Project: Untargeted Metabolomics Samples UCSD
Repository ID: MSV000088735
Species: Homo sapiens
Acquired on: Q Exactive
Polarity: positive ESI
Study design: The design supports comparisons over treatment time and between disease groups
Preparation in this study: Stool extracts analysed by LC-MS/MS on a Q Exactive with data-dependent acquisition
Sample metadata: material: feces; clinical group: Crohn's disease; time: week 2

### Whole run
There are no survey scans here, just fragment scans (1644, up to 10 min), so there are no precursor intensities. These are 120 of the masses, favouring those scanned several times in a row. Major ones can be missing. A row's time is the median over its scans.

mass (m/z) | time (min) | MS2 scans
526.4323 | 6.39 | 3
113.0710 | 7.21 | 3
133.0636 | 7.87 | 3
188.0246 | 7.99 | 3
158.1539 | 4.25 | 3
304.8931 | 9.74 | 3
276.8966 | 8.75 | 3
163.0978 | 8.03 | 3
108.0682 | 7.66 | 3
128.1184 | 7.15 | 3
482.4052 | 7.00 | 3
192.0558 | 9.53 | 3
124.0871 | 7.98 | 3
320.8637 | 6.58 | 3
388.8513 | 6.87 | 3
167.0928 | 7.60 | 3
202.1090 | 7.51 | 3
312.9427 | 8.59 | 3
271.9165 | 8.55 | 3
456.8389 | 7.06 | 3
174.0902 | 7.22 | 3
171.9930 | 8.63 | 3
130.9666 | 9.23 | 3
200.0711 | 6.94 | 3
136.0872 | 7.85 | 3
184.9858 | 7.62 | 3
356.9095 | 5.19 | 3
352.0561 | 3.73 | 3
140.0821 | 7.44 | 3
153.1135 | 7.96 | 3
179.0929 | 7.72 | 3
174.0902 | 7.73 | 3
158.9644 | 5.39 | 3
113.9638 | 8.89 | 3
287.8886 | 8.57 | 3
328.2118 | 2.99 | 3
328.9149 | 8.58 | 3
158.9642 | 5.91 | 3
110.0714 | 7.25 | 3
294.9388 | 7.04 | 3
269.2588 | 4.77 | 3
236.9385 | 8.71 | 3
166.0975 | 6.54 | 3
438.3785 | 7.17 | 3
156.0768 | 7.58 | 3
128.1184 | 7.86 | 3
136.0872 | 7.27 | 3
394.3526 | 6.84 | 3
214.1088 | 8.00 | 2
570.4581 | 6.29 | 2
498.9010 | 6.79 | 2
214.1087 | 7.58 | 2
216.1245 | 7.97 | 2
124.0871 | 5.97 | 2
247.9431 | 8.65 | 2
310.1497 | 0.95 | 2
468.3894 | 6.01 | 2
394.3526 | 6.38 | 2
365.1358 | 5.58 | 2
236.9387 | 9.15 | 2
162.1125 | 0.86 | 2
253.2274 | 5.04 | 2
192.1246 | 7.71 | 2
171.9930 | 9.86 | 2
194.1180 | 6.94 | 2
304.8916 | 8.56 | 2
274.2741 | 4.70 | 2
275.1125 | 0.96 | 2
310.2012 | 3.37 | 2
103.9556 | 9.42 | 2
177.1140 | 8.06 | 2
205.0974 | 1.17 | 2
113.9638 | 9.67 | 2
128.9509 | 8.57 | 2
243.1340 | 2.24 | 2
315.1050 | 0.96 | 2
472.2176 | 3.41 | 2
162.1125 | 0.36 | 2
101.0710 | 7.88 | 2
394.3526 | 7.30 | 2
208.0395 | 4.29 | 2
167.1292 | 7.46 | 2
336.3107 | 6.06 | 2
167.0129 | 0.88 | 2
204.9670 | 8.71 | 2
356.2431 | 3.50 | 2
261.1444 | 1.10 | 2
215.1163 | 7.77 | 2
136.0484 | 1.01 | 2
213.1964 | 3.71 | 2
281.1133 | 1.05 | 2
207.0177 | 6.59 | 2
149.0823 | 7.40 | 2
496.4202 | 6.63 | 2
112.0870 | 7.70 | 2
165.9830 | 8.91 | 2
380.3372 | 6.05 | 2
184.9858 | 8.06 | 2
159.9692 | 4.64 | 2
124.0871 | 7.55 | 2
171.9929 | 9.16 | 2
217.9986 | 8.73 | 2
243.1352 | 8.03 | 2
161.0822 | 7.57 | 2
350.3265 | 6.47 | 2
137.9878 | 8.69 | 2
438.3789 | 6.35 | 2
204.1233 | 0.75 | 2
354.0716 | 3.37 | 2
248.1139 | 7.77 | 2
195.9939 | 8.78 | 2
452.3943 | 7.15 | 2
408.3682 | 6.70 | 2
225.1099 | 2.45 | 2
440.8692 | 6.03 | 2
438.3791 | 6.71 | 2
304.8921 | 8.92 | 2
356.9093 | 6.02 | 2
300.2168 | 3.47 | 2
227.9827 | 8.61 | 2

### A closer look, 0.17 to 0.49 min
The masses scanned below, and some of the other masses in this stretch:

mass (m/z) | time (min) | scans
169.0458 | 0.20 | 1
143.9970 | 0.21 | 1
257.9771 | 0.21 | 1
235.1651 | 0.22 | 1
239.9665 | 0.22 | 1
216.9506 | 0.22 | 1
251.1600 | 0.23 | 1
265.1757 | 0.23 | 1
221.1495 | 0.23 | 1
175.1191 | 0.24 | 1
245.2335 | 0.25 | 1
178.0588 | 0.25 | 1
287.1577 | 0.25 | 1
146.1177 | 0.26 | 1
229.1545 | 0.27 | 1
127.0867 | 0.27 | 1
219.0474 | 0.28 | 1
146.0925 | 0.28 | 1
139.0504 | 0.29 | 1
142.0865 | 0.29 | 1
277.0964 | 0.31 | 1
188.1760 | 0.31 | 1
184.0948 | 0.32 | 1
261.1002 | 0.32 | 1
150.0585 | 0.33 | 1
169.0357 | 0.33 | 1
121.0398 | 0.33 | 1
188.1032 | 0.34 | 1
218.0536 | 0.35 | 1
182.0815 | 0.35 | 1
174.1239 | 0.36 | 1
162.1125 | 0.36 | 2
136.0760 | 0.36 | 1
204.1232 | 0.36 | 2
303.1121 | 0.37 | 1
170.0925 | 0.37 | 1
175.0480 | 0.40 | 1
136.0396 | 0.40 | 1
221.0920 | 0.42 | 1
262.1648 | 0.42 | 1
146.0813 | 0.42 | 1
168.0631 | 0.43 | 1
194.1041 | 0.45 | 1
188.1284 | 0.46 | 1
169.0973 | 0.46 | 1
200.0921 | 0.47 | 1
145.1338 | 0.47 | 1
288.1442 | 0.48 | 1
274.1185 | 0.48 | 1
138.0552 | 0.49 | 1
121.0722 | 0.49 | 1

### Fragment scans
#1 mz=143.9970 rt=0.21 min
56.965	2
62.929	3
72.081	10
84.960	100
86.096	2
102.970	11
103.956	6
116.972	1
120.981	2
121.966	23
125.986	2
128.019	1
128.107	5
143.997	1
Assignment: Likely inorganic or metal-containing ion.

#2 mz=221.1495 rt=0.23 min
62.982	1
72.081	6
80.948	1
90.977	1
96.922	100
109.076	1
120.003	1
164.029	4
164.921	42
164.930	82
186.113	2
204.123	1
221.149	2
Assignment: The ion is C9H21N2O4+. This scan alone may not settle the call. Much of the strong signal is not assigned to this ion.

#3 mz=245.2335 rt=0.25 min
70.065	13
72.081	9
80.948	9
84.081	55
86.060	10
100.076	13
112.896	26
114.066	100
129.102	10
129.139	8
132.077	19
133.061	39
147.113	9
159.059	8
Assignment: Likely N1-acetylspermine, CC(=O)NCCCNCCCCNCCCN (C12H28N4O, [M+H]+). Class: Carboxylic acids and derivatives. This scan alone may not settle the call.
Fragment ions:
- 70.065 = C4H8N+ (C8H21N3O lost)
- 72.081 = C4H10N+ (C8H19N3O lost)
- 84.081 = C5H10N+ (C7H19N3O lost)
- 86.060 = C4H8NO+ (piece *CCNC(C)=O)
- 100.076 = C5H10NO+ (piece *CCCNC(C)=O)
- 114.066 = C4H8N3O+
- 129.102 = C6H13N2O+ (piece *CNCCCNC(C)=O)
- 129.139 = C7H17N2+ (piece *CCCCNCCCN)
Possible structures for C12H28N4O [M+H]+ (probability):
- N1-acetylspermine, CC(=O)NCCCNCCCCNCCCN: 0.86
- something else: 0.14

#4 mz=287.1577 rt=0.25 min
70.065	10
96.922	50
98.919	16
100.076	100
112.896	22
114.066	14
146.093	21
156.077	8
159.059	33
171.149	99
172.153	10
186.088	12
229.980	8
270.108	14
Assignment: Tentative composition C11H24N2NaO5+. This ion alone may not settle the call.
Fragment ions:
- 70.065 = C4H8N+
- 100.076 = C5H10NO+ (C6H14NNaO4 lost)
- 171.149 = C9H19N2O+ (C2H5NaO4 lost)

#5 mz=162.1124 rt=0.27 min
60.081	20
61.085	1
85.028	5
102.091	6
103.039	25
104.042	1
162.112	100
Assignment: The ion is C7H16NO3+.
Fragment ions:
- 60.081 = C3H10N+ (C4H6O3 lost)
- 85.028 = C4H5O2+
- 102.091 = C5H12NO+ (C2H4O2 lost)
- 103.039 = C4H7O3+ (C3H9N lost)
- 162.112 = C7H16NO3+ precursor

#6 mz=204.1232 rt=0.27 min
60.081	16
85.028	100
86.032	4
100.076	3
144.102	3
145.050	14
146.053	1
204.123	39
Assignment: [M]+ of Acetylcarnitine (C9H18NO4); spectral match. CC(=O)OC(CC(=O)O)C[N+](C)(C)C Lipid shorthand: CAR 2:0. Belongs to Lipids and lipid-like molecules > Fatty Acyls.
Fragment ions:
- 60.081 = C3H10N+ protonated trimethylamine
- 85.028 = C4H5O2+ acylcarnitine marker
- 144.102 = C7H14NO2+ (C2H4O2 lost)
- 145.050 = C6H9O4+ (piece *CC(CC(=O)O)OC(C)=O)
- 204.123 = C9H18NO4+ precursor

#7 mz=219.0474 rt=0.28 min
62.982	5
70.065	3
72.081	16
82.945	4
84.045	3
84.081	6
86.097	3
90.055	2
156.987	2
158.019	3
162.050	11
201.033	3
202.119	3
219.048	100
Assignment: Fragments with one fitting formula: 84.045 C4H6NO+. Formula: undetermined. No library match.

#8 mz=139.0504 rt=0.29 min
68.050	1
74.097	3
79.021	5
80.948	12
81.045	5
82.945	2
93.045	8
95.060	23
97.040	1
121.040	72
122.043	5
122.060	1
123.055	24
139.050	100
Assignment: Formula C6H6N2O2, ion [M+H]+. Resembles Urocanic acid (O=C(O)C=Cc1cnc[nH]1) but not peak for peak; possibly an isomer. Class: Organoheterocyclic compounds > Azoles.
Fragment ions:
- 93.045 = C5H5N2+ (CH2O2 lost)
- 95.060 = C5H7N2+ (CO2 lost)
- 97.040 = C4H5N2O+ (C2H2O lost)
- 121.040 = C6H5N2O+ (H2O lost)
- 139.050 = C6H7N2O2+ precursor

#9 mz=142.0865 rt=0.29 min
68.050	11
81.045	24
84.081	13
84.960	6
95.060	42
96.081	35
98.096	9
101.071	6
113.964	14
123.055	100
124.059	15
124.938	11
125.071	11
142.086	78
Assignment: Tentative composition C7H12NO2+. May be an in-source fragment. Much of the strong signal is not assigned to this ion.

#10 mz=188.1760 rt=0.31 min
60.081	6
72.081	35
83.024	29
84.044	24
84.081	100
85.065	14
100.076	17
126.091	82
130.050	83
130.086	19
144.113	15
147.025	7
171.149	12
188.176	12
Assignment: [M+H]+ of C9H21N3O; best candidate, uncertain: N1-Acetylspermidine, CC(=O)NCCCNCCCCN. This scan alone may not settle the call.
Fragment ions:
- 60.081 = C3H10N+ (C6H12N2O lost)
- 72.081 = C4H10N+ (C5H12N2O lost)
- 84.044 = C4H6NO+
- 84.081 = C5H10N+ (C4H12N2O lost)
- 85.065 = C5H9O+ (C4H13N3 lost)
- 100.076 = C5H10NO+ (C4H12N2 lost)
- 144.113 = C6H14N3O+ (C3H8 lost)
- 171.149 = C9H19N2O+ (NH3 lost)
- 188.176 = C9H22N3O+ precursor
Possible structures for C9H21N3O [M+H]+ (probability):
- N1-Acetylspermidine, CC(=O)NCCCNCCCCN: 0.59
- N8-Acetylspermidine, CC(=O)NCCCCNCCCN: 0.03
- something else: 0.38

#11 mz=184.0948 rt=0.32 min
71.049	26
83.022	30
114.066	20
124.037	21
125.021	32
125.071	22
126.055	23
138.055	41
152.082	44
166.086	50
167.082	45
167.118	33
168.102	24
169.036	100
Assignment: Tentative composition C7H15NNaO3+. This ion alone may not settle the call.

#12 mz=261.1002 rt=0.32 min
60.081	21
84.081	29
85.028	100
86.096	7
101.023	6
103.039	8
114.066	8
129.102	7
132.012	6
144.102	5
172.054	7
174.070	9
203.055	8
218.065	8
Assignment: Fragments with one fitting formula: 129.102 C6H13N2O+, 114.066 C4H8N3O+, 103.039 C4H7O3+, 101.023 C4H5O3+, 86.096 C5H12N+, 85.028 C4H5O2+, 84.081 C5H10N+, 60.081 C3H10N+. Formula: undetermined. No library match.

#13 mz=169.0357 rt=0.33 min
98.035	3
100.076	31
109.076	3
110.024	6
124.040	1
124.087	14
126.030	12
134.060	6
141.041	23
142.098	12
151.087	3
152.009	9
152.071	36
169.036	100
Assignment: The ion is C5H5N4O3+.

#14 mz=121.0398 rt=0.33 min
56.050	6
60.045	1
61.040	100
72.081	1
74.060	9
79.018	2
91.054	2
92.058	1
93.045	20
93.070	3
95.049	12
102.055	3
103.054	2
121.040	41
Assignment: Elutes with scan 8, and together they fit one molecule, C6H6N2O2, as [M+H]+ there and [M+H-H2O]+ here. That would make the ion C6H5N2O+.

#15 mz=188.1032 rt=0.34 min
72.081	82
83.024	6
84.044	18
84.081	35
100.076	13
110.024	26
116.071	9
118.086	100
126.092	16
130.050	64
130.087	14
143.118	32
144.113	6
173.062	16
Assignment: C7H14N3O3+; most likely C7H13N3O3 as [M+H]+. No structure assigned.
Fragment ions:
- 72.081 = C4H10N+ (C3H4N2O3 lost)
- 83.024 = C3H3N2O+ (C4H11NO2 lost)
- 84.044 = C4H6NO+ (C3H8N2O2 lost)
- 84.081 = C5H10N+ (C2H4N2O3 lost)
- 100.076 = C5H10NO+ (C2H4N2O2 lost)
- 110.024 = C5H4NO2+
- 116.071 = C5H10NO2+ (C2H4N2O lost)
- 118.086 = C5H12NO2+ (C2H2N2O lost)
- 130.050 = C5H8NO3+ (C2H6N2 lost)
- 130.087 = C6H12NO2+ (CH2N2O lost)
- 144.113 = C6H14N3O+ (CO2 lost)

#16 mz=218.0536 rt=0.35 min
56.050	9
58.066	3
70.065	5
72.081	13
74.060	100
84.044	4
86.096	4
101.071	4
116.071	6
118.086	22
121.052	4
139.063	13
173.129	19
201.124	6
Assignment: Tentative composition C8H9N3NaO3+. This ion alone may not settle the call.

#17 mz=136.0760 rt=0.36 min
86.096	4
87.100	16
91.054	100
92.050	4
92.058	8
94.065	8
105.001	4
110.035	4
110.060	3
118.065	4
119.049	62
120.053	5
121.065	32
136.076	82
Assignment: The ion is C8H10NO+. May be an in-source fragment.
Fragment ions:
- 91.054 = C7H7+ (CH3NO lost)
- 92.050 = C6H6N+ (C2H4O lost)
- 94.065 = C6H8N+ (C2H2O lost)
- 119.049 = C8H7O+ (NH3 lost)
- 136.076 = C8H10NO+ precursor

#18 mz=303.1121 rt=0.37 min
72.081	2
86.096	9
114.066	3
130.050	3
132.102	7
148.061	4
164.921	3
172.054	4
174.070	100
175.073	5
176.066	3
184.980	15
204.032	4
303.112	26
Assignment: The ion is C11H19N4O4S+.
Fragment ions:
- 86.096 = C5H12N+
- 132.102 = C6H14NO2+ (C5H5N3O2S lost)
- 172.054 = C6H10N3OS+ (C5H9NO3 lost)
- 174.070 = C6H12N3OS+ (C5H7NO3 lost)
- 204.032 = C7H10NO4S+ (C4H9N3 lost)
- 303.112 = C11H19N4O4S+ precursor

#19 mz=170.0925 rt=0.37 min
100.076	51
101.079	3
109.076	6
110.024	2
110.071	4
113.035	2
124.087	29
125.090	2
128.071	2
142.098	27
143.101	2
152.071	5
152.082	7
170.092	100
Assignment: C7H12N3O2+; most likely C7H11N3O2 as [M+H]+. No structure assigned.
Fragment ions:
- 100.076 = C5H10NO+ (C2H2N2O lost)
- 109.076 = C6H9N2+ (CH3NO2 lost)
- 110.071 = C5H8N3+ (C2H4O2 lost)
- 124.087 = C6H10N3+ (CH2O2 lost)
- 142.098 = C6H12N3O+ (CO lost)
- 152.082 = C7H10N3O+ (H2O lost)
- 170.092 = C7H12N3O2+ precursor

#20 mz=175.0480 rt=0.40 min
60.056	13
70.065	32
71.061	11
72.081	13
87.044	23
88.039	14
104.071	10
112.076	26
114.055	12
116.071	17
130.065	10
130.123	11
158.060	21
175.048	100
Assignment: The ion is C7H8N2NaO2+. This ion alone may not settle the call.

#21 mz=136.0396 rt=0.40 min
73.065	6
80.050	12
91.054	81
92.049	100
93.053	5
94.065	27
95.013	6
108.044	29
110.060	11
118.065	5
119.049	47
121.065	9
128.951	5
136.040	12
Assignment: Tentative composition C7H6NO2+.

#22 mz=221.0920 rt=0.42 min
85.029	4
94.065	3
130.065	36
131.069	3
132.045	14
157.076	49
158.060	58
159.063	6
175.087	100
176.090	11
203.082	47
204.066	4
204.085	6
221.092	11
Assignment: C11H13N2O3+; most likely C11H12N2O3 as [M+H]+. No structure assigned.
Fragment ions:
- 85.029 = C4H5O2+ (C7H8N2O lost)
- 130.065 = C9H8N+ (C2H5NO3 lost)
- 132.045 = C8H6NO+ (C3H7NO2 lost)
- 157.076 = C10H9N2+ (CH2O2 + H2O lost)
- 158.060 = C10H8NO+ (CH5NO2 lost)
- 175.087 = C10H11N2O+ (CH2O2 lost)
- 203.082 = C11H11N2O2+ (H2O lost)
- 221.092 = C11H13N2O3+ precursor
Possible structures for C11H12N2O3 [M+H]+ (probability):
- Oxindolylalanine, NC(CC1C(=O)Nc2ccccc21)C(=O)O: 0.33
- O=C(O)C1CC2(O)c3ccccc3NC2N1: 0.12
- O=CC1CC2(O)c3ccccc3NC2(O)N1: 0.05
- something else: 0.50

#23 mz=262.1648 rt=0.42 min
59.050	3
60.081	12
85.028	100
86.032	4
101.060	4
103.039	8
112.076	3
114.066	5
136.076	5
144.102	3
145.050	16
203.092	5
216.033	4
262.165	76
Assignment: acylcarnitine; CAR 5:0;O; C12H23NO5; [M+H]+. The places of the oxygens and of any double bond are not determined.
Fragment ions:
- 60.081 = C3H10N+
- 85.028 = C4H5O2+ (C8H19NO3 lost)
- 101.060 = C5H9O2+ (C7H15NO3 lost)
- 103.039 = C4H7O3+ (C8H17NO2 lost)
- 136.076 = C8H10NO+
- 145.050 = C6H9O4+ (C6H15NO lost)
- 203.092 = C9H15O5+ (C3H9N lost)
- 262.165 = C12H24NO5+ precursor

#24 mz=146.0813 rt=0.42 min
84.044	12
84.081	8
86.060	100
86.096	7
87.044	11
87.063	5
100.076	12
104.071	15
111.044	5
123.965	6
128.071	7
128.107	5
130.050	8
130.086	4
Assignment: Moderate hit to 4-acetamidobutanoate, CC(=O)NCCCC(=O)O; C6H11NO3 as [M+H]+. The formula is firmer than the structure. Compound class: Organic acids and derivatives > Carboxylic acids and derivatives.
Fragment ions:
- 84.081 = C5H10N+ (CH2O3 lost)
- 86.060 = C4H8NO+ (C2H4O2 lost)
- 87.044 = C4H7O2+ (C2H5NO lost)
- 104.071 = C4H10NO2+ (C2H2O lost)

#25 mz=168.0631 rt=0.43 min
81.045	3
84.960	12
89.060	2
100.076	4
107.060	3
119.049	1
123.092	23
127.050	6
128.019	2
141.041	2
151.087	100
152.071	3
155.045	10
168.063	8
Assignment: Appears at about the same time as scan 24, and the two masses fit one molecule, C6H11NO3, as [M+H]+ there and [M+Na]+ here. So this ion is probably C6H11NNaO3+.

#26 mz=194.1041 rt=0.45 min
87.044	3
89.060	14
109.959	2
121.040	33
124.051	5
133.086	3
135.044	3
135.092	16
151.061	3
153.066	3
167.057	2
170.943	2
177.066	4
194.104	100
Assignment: Tentative composition C8H12N5O+. The call may need more than this one scan.
Fragment ions:
- 121.040 = C6H5N2O+ (C2H7N3 lost)
- 124.051 = C5H6N3O+ (C3H6N2 lost)
- 151.061 = C6H7N4O+ (C2H5N lost)
- 194.104 = C8H12N5O+ precursor
Possible structures for C8H11N5O [M+H]+ (probability):
- 2-(dimethylamino)-3-methyl-7H-purin-6-one, CN(C)c1nc(=O)c2[nH]cnc2n1C: 0.11
- CN(C)c1nc(O)c2c(ncn2C)n1: 0.06
- 2-(dimethylamino)-9-methyl-1H-purin-6-one, CN(C)c1nc2c(ncn2C)c(=O)[nH]1: 0.04
- something else: 0.79

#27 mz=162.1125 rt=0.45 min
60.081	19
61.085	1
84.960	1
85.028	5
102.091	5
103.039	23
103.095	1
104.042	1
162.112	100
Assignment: The ion is C7H16NO3+.
Fragment ions:
- 60.081 = C3H10N+ (C4H6O3 lost)
- 85.028 = C4H5O2+
- 102.091 = C5H12NO+ (C2H4O2 lost)
- 103.039 = C4H7O3+ (C3H9N lost)
- 162.112 = C7H16NO3+ precursor

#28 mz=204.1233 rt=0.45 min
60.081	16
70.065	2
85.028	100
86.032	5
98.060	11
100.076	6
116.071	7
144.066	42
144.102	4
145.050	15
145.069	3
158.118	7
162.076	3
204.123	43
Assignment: The ion is C9H18NO4+.
Fragment ions:
- 60.081 = C3H10N+ (C6H8O4 lost)
- 85.028 = C4H5O2+ (C5H13NO2 lost)
- 98.060 = C5H8NO+ (C4H10O3 lost)
- 100.076 = C5H10NO+ (C4H8O3 lost)
- 116.071 = C5H10NO2+ (C4H8O2 lost)
- 144.066 = C6H10NO3+ (C3H8O lost)
- 145.050 = C6H9O4+ (C3H9N lost)
- 158.118 = C8H16NO2+ (CH2O2 lost)
- 204.123 = C9H18NO4+ precursor

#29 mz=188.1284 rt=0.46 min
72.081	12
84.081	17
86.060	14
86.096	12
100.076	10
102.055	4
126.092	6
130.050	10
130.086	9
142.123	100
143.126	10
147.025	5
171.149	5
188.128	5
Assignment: C9H18NO3+; most likely C9H17NO3 as [M+H]+. No structure assigned.
Fragment ions:
- 72.081 = C4H10N+ (C5H8O3 lost)
- 84.081 = C5H10N+ (C4H8O3 lost)
- 86.060 = C4H8NO+ (C5H10O2 lost)
- 86.096 = C5H12N+ (C4H6O3 lost)
- 100.076 = C5H10NO+ (C4H8O2 lost)
- 102.055 = C4H8NO2+ (C5H10O lost)
- 126.092 = C7H12NO+ (C2H6O2 lost)
- 130.050 = C5H8NO3+ (C4H10 lost)
- 130.086 = C6H12NO2+ (C3H6O lost)
- 142.123 = C8H16NO+ (CH2O2 lost)
- 188.128 = C9H18NO3+ precursor
Possible structures for C9H17NO3 [M+H]+ (probability):
- 4-methyl-2-(propanoylamino)pentanoic acid, CCC(=O)NC(CC(C)C)C(=O)O: 0.05
- 4-methyl-2-(2-oxopropylamino)pentanoic acid, CC(=O)CNC(CC(C)C)C(=O)O: 0.05
- 3-methyl-2-(propanoylamino)pentanoic acid, CCC(=O)NC(C(=O)O)C(C)CC (in silico): 0.04
- something else: 0.86

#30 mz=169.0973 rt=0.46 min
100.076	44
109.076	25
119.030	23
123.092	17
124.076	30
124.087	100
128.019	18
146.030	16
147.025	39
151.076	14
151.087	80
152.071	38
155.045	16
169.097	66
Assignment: The ion is C8H13N2O2+.
Fragment ions:
- 100.076 = C5H10NO+ (C3H3NO lost)
- 109.076 = C6H9N2+ (C2H4O2 lost)
- 123.092 = C7H11N2+ (CH2O2 lost)
- 124.076 = C7H10NO+ (CH3NO lost)
- 151.087 = C8H11N2O+ (H2O lost)
- 152.071 = C8H10NO2+ (NH3 lost)
- 169.097 = C8H13N2O2+ precursor

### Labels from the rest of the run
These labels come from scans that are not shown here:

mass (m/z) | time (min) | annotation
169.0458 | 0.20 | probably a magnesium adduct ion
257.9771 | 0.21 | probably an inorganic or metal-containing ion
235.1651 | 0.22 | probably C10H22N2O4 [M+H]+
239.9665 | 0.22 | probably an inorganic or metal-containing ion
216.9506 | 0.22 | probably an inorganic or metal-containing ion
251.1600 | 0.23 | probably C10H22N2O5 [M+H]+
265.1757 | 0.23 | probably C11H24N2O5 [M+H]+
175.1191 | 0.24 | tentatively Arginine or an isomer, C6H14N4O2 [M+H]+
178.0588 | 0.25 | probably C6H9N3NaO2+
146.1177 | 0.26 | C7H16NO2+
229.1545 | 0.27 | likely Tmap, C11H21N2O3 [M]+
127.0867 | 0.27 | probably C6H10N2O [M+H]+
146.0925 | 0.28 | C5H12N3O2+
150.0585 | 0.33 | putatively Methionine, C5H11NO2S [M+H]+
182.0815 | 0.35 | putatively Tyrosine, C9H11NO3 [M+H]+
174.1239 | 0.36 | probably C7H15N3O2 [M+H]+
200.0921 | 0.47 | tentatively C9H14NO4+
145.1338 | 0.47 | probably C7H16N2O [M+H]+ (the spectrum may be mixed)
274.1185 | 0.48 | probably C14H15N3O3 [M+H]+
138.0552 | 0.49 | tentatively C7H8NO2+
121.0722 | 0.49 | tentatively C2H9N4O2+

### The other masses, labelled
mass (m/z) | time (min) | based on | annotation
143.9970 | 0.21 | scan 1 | probably an inorganic or metal-containing ion
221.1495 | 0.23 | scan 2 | probably C9H21N2O4+ (the spectrum may be mixed)
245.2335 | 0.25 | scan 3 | likely N1-acetylspermine, C12H28N4O [M+H]+
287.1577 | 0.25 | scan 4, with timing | probably [M+Na]+ of the molecule that gives 265.1757 (C11H24N2O5)
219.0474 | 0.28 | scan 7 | no label
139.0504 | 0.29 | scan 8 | tentatively Urocanic acid or an isomer, C6H6N2O2 [M+H]+
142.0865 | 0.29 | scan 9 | tentatively C7H12NO2+ (the spectrum may be mixed)
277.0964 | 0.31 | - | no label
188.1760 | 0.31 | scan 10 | tentatively N1-Acetylspermidine, C9H21N3O [M+H]+
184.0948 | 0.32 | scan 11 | tentatively C7H15NNaO3+
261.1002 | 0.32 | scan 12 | no label
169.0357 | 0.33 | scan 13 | probably C5H5N4O3+
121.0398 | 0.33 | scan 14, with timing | probably [M+H-H2O]+ of the molecule that gives 139.0504 (tentatively Urocanic acid or an isomer)
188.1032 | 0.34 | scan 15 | probably C7H13N3O3 [M+H]+
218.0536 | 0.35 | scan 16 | tentatively C8H9N3NaO3+
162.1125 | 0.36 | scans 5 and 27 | C7H16NO3+
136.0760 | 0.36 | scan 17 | C8H10NO+
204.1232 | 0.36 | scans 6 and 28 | putatively Acetylcarnitine, C9H18NO4 [M]+
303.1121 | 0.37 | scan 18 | C11H19N4O4S+
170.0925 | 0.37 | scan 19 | probably C7H11N3O2 [M+H]+
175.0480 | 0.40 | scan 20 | probably C7H8N2NaO2+
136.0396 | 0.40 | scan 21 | tentatively C7H6NO2+
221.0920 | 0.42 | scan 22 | probably C11H12N2O3 [M+H]+
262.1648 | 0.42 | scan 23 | CAR 5:0;O, C12H23NO5 [M+H]+
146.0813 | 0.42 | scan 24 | tentatively 4-acetamidobutanoate or an isomer, C6H11NO3 [M+H]+
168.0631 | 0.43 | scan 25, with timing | probably [M+Na]+ of the molecule that gives 146.0813 (tentatively 4-acetamidobutanoate or an isomer)
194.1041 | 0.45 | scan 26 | tentatively C8H12N5O+
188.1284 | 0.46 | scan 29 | probably C9H17NO3 [M+H]+
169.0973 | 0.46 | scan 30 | C8H13N2O2+
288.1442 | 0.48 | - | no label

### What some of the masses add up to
- At 0.23 min, 2 masses probably come from one molecule, C11H24N2O5: 265.1757 [M+H]+ and 287.1577 [M+Na]+.
- At 0.29 min, 2 masses probably come from one molecule, tentatively Urocanic acid or an isomer (C6H6N2O2): 139.0504 [M+H]+ and 121.0398 [M+H-H2O]+.
- At 0.42 min, 2 masses probably come from one molecule, tentatively 4-acetamidobutanoate or an isomer (C6H11NO3): 146.0813 [M+H]+ and 168.0631 [M+Na]+.